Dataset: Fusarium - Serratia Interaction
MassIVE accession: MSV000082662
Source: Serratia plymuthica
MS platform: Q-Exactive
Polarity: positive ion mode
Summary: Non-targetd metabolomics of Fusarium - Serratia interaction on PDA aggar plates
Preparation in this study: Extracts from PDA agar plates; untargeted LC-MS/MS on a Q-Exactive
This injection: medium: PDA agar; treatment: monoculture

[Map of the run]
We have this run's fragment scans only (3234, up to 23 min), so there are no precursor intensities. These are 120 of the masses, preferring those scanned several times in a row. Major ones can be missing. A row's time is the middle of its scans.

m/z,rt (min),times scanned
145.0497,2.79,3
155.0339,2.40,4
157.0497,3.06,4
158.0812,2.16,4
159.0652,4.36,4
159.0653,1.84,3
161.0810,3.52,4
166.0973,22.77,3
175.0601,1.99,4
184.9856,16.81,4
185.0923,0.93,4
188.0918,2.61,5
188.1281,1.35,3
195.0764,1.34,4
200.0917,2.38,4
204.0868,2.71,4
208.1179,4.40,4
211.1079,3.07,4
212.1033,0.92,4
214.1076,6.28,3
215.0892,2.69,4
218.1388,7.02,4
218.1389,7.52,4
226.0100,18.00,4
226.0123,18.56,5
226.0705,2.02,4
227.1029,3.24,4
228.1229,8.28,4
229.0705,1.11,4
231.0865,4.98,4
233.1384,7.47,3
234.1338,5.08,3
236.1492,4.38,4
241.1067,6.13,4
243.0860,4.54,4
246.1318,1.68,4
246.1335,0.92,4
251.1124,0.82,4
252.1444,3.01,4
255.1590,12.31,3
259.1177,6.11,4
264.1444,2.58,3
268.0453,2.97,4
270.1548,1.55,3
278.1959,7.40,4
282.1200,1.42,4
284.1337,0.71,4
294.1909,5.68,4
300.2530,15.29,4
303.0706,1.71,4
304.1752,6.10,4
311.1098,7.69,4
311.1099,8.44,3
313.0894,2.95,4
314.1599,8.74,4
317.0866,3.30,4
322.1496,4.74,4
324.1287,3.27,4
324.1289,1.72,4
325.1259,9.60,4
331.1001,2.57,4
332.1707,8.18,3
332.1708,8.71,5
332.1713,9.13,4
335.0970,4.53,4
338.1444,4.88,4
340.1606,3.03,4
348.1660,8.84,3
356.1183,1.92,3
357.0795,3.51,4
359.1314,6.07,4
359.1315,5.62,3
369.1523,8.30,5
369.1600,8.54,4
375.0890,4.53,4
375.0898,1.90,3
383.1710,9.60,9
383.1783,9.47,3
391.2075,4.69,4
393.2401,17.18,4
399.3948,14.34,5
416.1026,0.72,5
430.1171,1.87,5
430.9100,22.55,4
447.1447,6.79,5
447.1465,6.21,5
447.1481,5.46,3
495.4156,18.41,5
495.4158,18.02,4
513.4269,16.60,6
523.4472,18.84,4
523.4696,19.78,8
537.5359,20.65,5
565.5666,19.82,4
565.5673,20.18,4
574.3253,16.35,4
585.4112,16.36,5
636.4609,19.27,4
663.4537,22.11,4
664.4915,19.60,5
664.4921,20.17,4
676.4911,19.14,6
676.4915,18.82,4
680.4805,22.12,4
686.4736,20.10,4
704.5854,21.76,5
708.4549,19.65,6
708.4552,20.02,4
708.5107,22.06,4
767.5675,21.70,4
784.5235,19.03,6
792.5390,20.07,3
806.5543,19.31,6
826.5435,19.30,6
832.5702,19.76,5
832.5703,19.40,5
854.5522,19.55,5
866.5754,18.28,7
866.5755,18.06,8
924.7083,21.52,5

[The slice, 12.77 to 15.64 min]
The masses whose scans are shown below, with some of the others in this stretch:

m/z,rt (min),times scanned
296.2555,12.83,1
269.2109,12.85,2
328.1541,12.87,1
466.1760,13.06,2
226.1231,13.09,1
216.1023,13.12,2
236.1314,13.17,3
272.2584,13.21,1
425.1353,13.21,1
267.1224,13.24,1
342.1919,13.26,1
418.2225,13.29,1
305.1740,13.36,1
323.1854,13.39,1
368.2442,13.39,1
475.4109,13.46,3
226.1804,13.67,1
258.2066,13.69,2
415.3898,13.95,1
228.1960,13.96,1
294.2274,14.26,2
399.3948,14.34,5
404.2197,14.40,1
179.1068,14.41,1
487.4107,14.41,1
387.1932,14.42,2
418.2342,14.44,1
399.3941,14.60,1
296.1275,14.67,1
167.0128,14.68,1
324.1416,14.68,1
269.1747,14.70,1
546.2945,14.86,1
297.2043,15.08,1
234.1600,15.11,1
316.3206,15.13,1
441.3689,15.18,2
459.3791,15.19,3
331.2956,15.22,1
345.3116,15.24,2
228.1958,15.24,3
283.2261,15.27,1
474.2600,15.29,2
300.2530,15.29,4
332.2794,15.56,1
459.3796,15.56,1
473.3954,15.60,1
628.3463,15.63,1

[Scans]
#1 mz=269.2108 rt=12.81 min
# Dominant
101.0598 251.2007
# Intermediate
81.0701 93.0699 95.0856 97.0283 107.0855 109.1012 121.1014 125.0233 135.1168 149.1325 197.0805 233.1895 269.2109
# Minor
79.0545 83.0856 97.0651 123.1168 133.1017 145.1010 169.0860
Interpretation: Ion formula C16H29O3+; adduct and structure open. (p = 1.00).
Fragment ions: 269.2109 C16H29O3+ (precursor) | 251.2007 C16H27O2+ (loss of H2O) | 233.1895 C16H25O+ (loss of 2 H2O) | 169.0860 C9H13O3+ | 149.1325 C11H17+ | 145.1010 C11H13+ | 135.1168 C10H15+ | 133.1017 C10H13+ | 123.1168 C9H15+ | 121.1014 C9H13+ | 109.1012 C8H13+ | 107.0855 C8H11+ | 101.0598 C5H9O2+ | 97.0651 C6H9O+ | 97.0283 C5H5O2+ | 95.0856 C7H11+ | 93.0699 C7H9+ | 83.0856 C6H11+ | 81.0701 C6H9+ | 79.0545 C6H7+

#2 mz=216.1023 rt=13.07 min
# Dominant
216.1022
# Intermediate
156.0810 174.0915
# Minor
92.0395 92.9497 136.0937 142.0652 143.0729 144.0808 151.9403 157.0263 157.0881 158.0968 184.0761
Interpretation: Ion C13H14NO2+, likely [M]+ of C13H14NO2; structure open. (p = 0.78).
Fragment ions: 216.1022 C13H14NO2+ (precursor) | 184.0761 C12H10NO+ (loss of CH4O) | 174.0915 C11H12NO+ (loss of C2H2O) | 158.0968 C11H12N+ (loss of C2H2O2) | 156.0810 C11H10N+ (loss of C2H4O2) | 144.0808 C10H10N+ (loss of C3H4O2) | 143.0729 C10H9N+• | 142.0652 C10H8N+ (loss of C3H6O2)
Candidates for C13H14NO2 [M]+, with the chance of each: COC(=O)C[n+]1ccc(C)c2ccccc21 (in silico) (14%) | COC(=O)C[n+]1c(C)ccc2ccccc21 (in silico) (5%) | something else (81%)

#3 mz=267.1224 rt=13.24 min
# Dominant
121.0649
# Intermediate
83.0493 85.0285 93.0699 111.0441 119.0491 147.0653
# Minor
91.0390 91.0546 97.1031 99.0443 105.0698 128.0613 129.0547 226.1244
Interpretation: Ion formula C14H19O5+; adduct and structure open. (p = 0.99).
Fragment ions: 147.0653 C6H11O4+ | 129.0547 C6H9O3+ | 121.0649 C8H9O+ | 119.0491 C8H7O+ | 111.0441 C6H7O2+ | 105.0698 C8H9+ | 93.0699 C7H9+ | 91.0546 C7H7+ | 91.0390 C3H7O3+ | 85.0285 C4H5O2+ | 83.0493 C5H7O+

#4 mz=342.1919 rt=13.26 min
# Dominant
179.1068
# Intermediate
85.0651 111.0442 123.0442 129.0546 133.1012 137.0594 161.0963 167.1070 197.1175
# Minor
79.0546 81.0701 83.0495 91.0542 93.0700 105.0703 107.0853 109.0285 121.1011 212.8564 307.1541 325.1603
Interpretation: Ranked ion formulas (unconfirmed): C17H28NO6+, score 0.83. If C17H28NO6+: assigned ions: 307.1541 C17H23O5+, 197.1175 C11H17O3+, 179.1068 C11H15O2+, 167.1070 C10H15O2+, 161.0963 C11H13O+, 137.0594 C8H9O2+, 133.1012 C10H13+, 129.0546 C6H9O3+, 123.0442 C7H7O2+, 111.0442 C6H7O2+, 109.0285 C6H5O2+, 93.0700 C7H9+, 85.0651 C5H9O+, 81.0701 C6H9+, 79.0546 C6H7+.

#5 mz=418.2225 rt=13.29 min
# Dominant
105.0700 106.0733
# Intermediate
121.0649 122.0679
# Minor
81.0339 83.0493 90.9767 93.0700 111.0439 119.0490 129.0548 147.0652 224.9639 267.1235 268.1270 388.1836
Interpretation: Ion C23H32NO6+, likely [M+NH4]+ of C23H28O6; structure open. (p = 0.72).
Fragment ions: 147.0652 C6H11O4+ | 129.0548 C6H9O3+ | 121.0649 C8H9O+ | 105.0700 C8H9+ | 93.0700 C7H9+
Candidates for C23H28O6 [M+NH4]+, with the chance of each: Cc1ccc(C2OC(C(O)CO)C3OC(c4ccc(C)cc4)OC(C)C3O2)cc1 (in silico) (8%) | Cc1ccc(C2COC3COC(c4ccc(C)cc4)OC3C(C(O)CO)O2)cc1 (4%) | Cc1ccc(C2OC3COC(c4ccc(C)c(C)c4)OC3C(C(O)CO)O2)cc1 (4%) | something else (84%)

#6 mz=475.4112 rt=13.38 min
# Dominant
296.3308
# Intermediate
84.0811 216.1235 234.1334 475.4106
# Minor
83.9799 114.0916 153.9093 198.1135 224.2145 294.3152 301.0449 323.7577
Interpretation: Ion C26H55N2O5+, likely [M+H]+ of C26H54N2O5; structure open. (p = 0.97). Class: Organooxygen compounds.
Fragment ions: 475.4106 C26H55N2O5+ (precursor) | 296.3308 C20H42N+ | 294.3152 C20H40N+ | 234.1334 C10H20NO5+ | 216.1235 C10H18NO4+ | 198.1135 C10H16NO3+ | 84.0811 C5H10N+
Candidates for C26H54N2O5 [M+H]+, with the chance of each: CCCCCCCCCCCCCCCCNCCCCNCC(=O)C(O)C(O)C(O)CO (in silico) (18%) | CCCCCCCCCCCCCCCCNCCCCNCC1(O)OCC(O)C(O)C1O (in silico) (4%) | something else (78%)

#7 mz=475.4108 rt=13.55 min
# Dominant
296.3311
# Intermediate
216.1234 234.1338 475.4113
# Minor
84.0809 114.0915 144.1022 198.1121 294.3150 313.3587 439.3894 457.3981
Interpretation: Ion C26H55N2O5+, likely [M+H]+ of C26H54N2O5; structure open. (p = 0.97). Class: Organooxygen compounds.
Fragment ions: 475.4113 C26H55N2O5+ (precursor) | 296.3311 C20H42N+ | 294.3150 C20H40N+ | 234.1338 C10H20NO5+ | 216.1234 C10H18NO4+ | 198.1121 C10H16NO3+ | 84.0809 C5H10N+
Candidates for C26H54N2O5 [M+H]+, with the chance of each: CCCCCCCCCCCCCCCCNCCCCNCC(=O)C(O)C(O)C(O)CO (in silico) (18%) | CCCCCCCCCCCCCCCCNCCCCNCC1(O)OCC(O)C(O)C1O (in silico) (4%) | something else (78%)

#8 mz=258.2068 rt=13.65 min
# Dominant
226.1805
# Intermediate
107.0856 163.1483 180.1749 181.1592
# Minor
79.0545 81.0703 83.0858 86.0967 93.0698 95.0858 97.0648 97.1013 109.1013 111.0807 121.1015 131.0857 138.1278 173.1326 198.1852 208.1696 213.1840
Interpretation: Ion C14H28NO3+, likely [M+H]+ of C14H27NO3; structure open. (p = 0.99). Class: Fatty Acyls.
Fragment ions: 226.1805 C13H24NO2+ (loss of CH4O) | 208.1696 C13H22NO+ | 198.1852 C12H24NO+ (loss of C2H4O2) | 181.1592 C12H21O+ (loss of C2H7NO2) | 180.1749 C12H22N+ (loss of C2H6O3) | 173.1326 C13H17+ | 163.1483 C12H19+ | 121.1015 C9H13+ | 107.0856 C8H11+ | 97.1013 C7H13+ | 95.0858 C7H11+ | 83.0858 C6H11+ | 81.0703 C6H9+
Candidates for C14H27NO3 [M+H]+, with the chance of each: COC(=O)CCCCCCCCCCCC(N)=O (in silico) (9%) | 14-amino-14-oxotetradecanoic acid, NC(=O)CCCCCCCCCCCCC(=O)O (in silico) (3%) | something else (88%)

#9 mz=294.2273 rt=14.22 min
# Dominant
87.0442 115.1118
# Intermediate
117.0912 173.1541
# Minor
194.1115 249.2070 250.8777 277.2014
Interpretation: Ion C14H32NO5+, likely [M+NH4]+ of C14H28O5; structure open. (p = 0.98).
Fragment ions: 277.2014 C14H29O5+ (loss of NH3) | 173.1541 C10H21O2+ | 117.0912 C6H13O2+ | 115.1118 C7H15O+ | 87.0442 C4H7O2+
Candidates for C14H28O5 [M+NH4]+, with the chance of each: 2-[2-(2-butoxypropoxy)propoxy]propyl formate, CCCCOC(C)COC(C)COC(C)COC=O (9%) | CCCCOCC(C)OCC(C)OCC(C)OC=O (in silico) (7%) | CCCCOCCCOCCCOCCCOC=O (in silico) (3%) | 2-[2-(2-butan-2-yloxypropoxy)propoxy]propyl formate, CCC(C)OC(C)COC(C)COC(C)COC=O (3%) | something else (78%)

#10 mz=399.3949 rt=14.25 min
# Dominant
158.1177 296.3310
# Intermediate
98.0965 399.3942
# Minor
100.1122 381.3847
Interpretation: Ion C24H51N2O2+, likely [M+H]+ of C24H50N2O2; structure open. (p = 0.96).
Fragment ions: 399.3942 C24H51N2O2+ (precursor) | 296.3310 C20H42N+ | 158.1177 C8H16NO2+ | 98.0965 C6H12N+

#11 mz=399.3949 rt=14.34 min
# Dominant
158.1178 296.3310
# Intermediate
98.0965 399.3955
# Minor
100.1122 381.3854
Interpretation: Ion C24H51N2O2+, likely [M+H]+ of C24H50N2O2; structure open. (p = 0.96).
Fragment ions: 399.3955 C24H51N2O2+ (precursor) | 381.3854 C24H49N2O+ (loss of H2O) | 296.3310 C20H42N+ | 158.1178 C8H16NO2+ | 98.0965 C6H12N+

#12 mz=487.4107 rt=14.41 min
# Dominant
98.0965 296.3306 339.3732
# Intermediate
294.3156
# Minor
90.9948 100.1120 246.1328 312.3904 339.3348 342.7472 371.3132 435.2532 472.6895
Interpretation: Ranked ion formulas (unconfirmed): C27H55N2O5+, score 0.88. If C27H55N2O5+: fragments: 339.3732 C22H47N2+, 296.3306 C20H42N+, 294.3156 C20H40N+, 98.0965 C6H12N+.

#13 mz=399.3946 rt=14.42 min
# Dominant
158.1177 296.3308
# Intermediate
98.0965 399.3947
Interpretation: Ion C24H51N2O2+, likely [M+H]+ of C24H50N2O2; structure open. (p = 0.96).
Fragment ions: 399.3947 C24H51N2O2+ (precursor) | 296.3308 C20H42N+ | 158.1177 C8H16NO2+ | 98.0965 C6H12N+

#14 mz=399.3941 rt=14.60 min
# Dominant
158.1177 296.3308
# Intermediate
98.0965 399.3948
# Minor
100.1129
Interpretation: Ion C24H51N2O2+, likely [M+H]+ of C24H50N2O2; structure open. (p = 0.96).
Fragment ions: 399.3948 C24H51N2O2+ (precursor) | 296.3308 C20H42N+ | 158.1177 C8H16NO2+ | 98.0965 C6H12N+

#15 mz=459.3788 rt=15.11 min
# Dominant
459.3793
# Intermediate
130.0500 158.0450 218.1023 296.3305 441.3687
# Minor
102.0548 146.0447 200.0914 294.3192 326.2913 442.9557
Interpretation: Ion C25H51N2O5+, likely [M+H]+ of C25H50N2O5; structure open. (p = 0.93). Class: Carboxylic acids and derivatives.
Fragment ions: 459.3793 C25H51N2O5+ (precursor) | 441.3687 C25H49N2O4+ (loss of H2O) | 296.3305 C20H42N+ | 218.1023 C9H16NO5+ | 200.0914 C9H14NO4+ | 158.0450 C6H8NO4+ | 146.0447 C5H8NO4+ | 130.0500 C5H8NO3+ | 102.0548 C4H8NO2+

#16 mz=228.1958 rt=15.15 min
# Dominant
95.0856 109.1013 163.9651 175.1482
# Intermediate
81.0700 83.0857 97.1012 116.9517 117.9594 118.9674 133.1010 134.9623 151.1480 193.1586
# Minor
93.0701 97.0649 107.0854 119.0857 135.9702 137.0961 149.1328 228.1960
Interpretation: Ion formula C13H26NO2+; adduct and structure open. (p = 0.99).
Fragment ions: 228.1960 C13H26NO2+ (precursor) | 193.1586 C13H21O+ (loss of H2O + NH3) | 175.1482 C13H19+ (loss of 2 H2O + NH3) | 151.1480 C11H19+ (loss of C2H7NO2) | 149.1328 C11H17+ | 133.1010 C10H13+ | 119.0857 C9H11+ | 109.1013 C8H13+ | 107.0854 C8H11+ | 97.1012 C7H13+ | 97.0649 C6H9O+ | 95.0856 C7H11+ | 93.0701 C7H9+ | 83.0857 C6H11+ | 81.0700 C6H9+

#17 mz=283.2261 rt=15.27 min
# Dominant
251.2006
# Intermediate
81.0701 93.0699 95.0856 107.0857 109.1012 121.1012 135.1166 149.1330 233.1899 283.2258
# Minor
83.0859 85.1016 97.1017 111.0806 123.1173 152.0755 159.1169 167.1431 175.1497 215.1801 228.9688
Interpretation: Ion formula C17H31O3+; adduct and structure open. (p = 0.99).
Fragment ions: 283.2258 C17H31O3+ (precursor) | 251.2006 C16H27O2+ (loss of CH4O) | 233.1899 C16H25O+ | 215.1801 C16H23+ | 167.1431 C11H19O+ | 149.1330 C11H17+ | 135.1166 C10H15+ | 123.1173 C9H15+ | 121.1012 C9H13+ | 111.0806 C7H11O+ | 109.1012 C8H13+ | 107.0857 C8H11+ | 97.1017 C7H13+ | 95.0856 C7H11+ | 93.0699 C7H9+ | 85.1016 C6H13+ | 83.0859 C6H11+ | 81.0701 C6H9+

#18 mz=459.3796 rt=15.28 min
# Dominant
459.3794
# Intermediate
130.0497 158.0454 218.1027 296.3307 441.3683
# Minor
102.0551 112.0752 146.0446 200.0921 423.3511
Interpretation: Ion C25H51N2O5+, likely [M+H]+ of C25H50N2O5; structure open. (p = 0.93). Class: Carboxylic acids and derivatives.
Fragment ions: 459.3794 C25H51N2O5+ (precursor) | 441.3683 C25H49N2O4+ (loss of H2O) | 296.3307 C20H42N+ | 218.1027 C9H16NO5+ | 200.0921 C9H14NO4+ | 158.0454 C6H8NO4+ | 146.0446 C5H8NO4+ | 130.0497 C5H8NO3+ | 112.0752 C6H10NO+ | 102.0551 C4H8NO2+

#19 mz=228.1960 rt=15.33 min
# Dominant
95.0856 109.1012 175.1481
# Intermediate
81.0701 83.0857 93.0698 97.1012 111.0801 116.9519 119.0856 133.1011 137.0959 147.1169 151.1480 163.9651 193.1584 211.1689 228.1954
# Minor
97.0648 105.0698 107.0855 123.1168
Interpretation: Ion formula C13H26NO2+; adduct and structure open. (p = 1.00). Class: Fatty Acyls.
Fragment ions: 228.1954 C13H26NO2+ (precursor) | 211.1689 C13H23O2+ (loss of NH3) | 193.1584 C13H21O+ (loss of H2O + NH3) | 175.1481 C13H19+ (loss of 2 H2O + NH3) | 151.1480 C11H19+ (loss of C2H7NO2) | 147.1169 C11H15+ | 133.1011 C10H13+ | 123.1168 C9H15+ | 119.0856 C9H11+ | 111.0801 C7H11O+ | 109.1012 C8H13+ | 107.0855 C8H11+ | 105.0698 C8H9+ | 97.1012 C7H13+ | 97.0648 C6H9O+ | 95.0856 C7H11+ | 93.0698 C7H9+ | 83.0857 C6H11+ | 81.0701 C6H9+

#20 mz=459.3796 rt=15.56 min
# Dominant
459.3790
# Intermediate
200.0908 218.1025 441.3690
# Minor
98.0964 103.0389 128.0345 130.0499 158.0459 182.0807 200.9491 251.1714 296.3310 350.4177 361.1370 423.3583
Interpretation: Ion C25H51N2O5+, likely [M+H]+ of C25H50N2O5; structure open. (p = 0.91). Class: Carboxylic acids and derivatives.
Fragment ions: 459.3790 C25H51N2O5+ (precursor) | 441.3690 C25H49N2O4+ (loss of H2O) | 423.3583 C25H47N2O3+ (loss of 2 H2O) | 296.3310 C20H42N+ | 218.1025 C9H16NO5+ | 200.0908 C9H14NO4+ | 182.0807 C9H12NO3+ | 130.0499 C5H8NO3+ | 128.0345 C5H6NO3+ | 103.0389 C4H7O3+ | 98.0964 C6H12N+

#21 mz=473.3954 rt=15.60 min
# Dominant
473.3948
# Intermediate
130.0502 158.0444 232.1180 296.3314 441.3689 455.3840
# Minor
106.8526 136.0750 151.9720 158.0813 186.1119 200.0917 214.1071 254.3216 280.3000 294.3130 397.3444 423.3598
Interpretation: Ion C26H53N2O5+, likely [M+H]+ of C26H52N2O5; structure open. (p = 0.81).
Fragment ions: 473.3948 C26H53N2O5+ (precursor) | 455.3840 C26H51N2O4+ (loss of H2O) | 441.3689 C25H49N2O4+ (loss of CH4O) | 423.3598 C25H47N2O3+ | 397.3444 C23H45N2O3+ (loss of C3H8O2) | 296.3314 C20H42N+ | 280.3000 C19H38N+ | 232.1180 C10H18NO5+ | 214.1071 C10H16NO4+ | 200.0917 C9H14NO4+ | 186.1119 C9H16NO3+ | 158.0813 C7H12NO3+ | 158.0444 C6H8NO4+ | 136.0750 C8H10NO+ | 130.0502 C5H8NO3+

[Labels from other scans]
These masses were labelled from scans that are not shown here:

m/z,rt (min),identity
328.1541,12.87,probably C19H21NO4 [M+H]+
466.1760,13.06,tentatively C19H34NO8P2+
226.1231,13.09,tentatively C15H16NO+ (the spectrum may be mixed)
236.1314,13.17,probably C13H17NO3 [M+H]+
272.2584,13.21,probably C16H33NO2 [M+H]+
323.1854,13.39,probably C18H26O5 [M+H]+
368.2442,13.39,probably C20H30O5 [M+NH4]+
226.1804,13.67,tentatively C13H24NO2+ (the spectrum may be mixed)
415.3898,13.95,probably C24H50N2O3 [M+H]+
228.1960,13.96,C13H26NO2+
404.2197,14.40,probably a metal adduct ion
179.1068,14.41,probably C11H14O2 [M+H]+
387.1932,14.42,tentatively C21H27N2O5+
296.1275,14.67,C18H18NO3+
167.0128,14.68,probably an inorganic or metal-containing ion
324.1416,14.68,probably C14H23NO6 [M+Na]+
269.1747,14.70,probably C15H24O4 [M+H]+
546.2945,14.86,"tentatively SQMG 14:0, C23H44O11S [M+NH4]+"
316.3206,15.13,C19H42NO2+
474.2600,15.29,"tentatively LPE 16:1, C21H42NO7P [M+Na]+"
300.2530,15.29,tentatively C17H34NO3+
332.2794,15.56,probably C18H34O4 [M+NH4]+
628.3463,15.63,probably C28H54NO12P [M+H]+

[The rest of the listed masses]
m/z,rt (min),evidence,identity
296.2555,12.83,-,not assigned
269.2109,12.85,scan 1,C16H29O3+
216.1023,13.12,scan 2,probably C13H14NO2 [M]+
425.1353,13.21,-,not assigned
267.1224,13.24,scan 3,C14H19O5+
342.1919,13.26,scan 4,not assigned
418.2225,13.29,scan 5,probably C23H28O6 [M+NH4]+
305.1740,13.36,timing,probably [M+H-H2O]+ of the molecule that gives 323.1854 (C18H26O5)
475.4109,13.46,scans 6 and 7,probably C26H54N2O5 [M+H]+
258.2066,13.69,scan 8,probably C14H27NO3 [M+H]+
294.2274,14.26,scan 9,probably C14H28O5 [M+NH4]+
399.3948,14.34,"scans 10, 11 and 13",probably C24H50N2O2 [M+H]+
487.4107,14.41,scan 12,not assigned
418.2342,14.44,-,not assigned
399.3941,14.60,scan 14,probably C24H50N2O2 [M+H]+
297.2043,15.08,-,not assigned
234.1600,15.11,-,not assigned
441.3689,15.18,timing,probably [M+H-H2O]+ of the molecule that gives 459.3791 (C25H50N2O5)
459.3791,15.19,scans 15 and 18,probably C25H50N2O5 [M+H]+
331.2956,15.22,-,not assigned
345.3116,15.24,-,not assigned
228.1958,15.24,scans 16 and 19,C13H26NO2+
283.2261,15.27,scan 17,C17H31O3+
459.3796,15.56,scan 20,probably C25H50N2O5 [M+H]+
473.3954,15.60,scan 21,probably C26H52N2O5 [M+H]+

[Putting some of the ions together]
- At 13.39 min, 2 masses probably come from one molecule, C18H26O5: 323.1854 [M+H]+ and 305.1740 [M+H-H2O]+.
- At 15.19 min, 2 masses probably come from one molecule, C25H50N2O5: 459.3791 [M+H]+ and 441.3689 [M+H-H2O]+.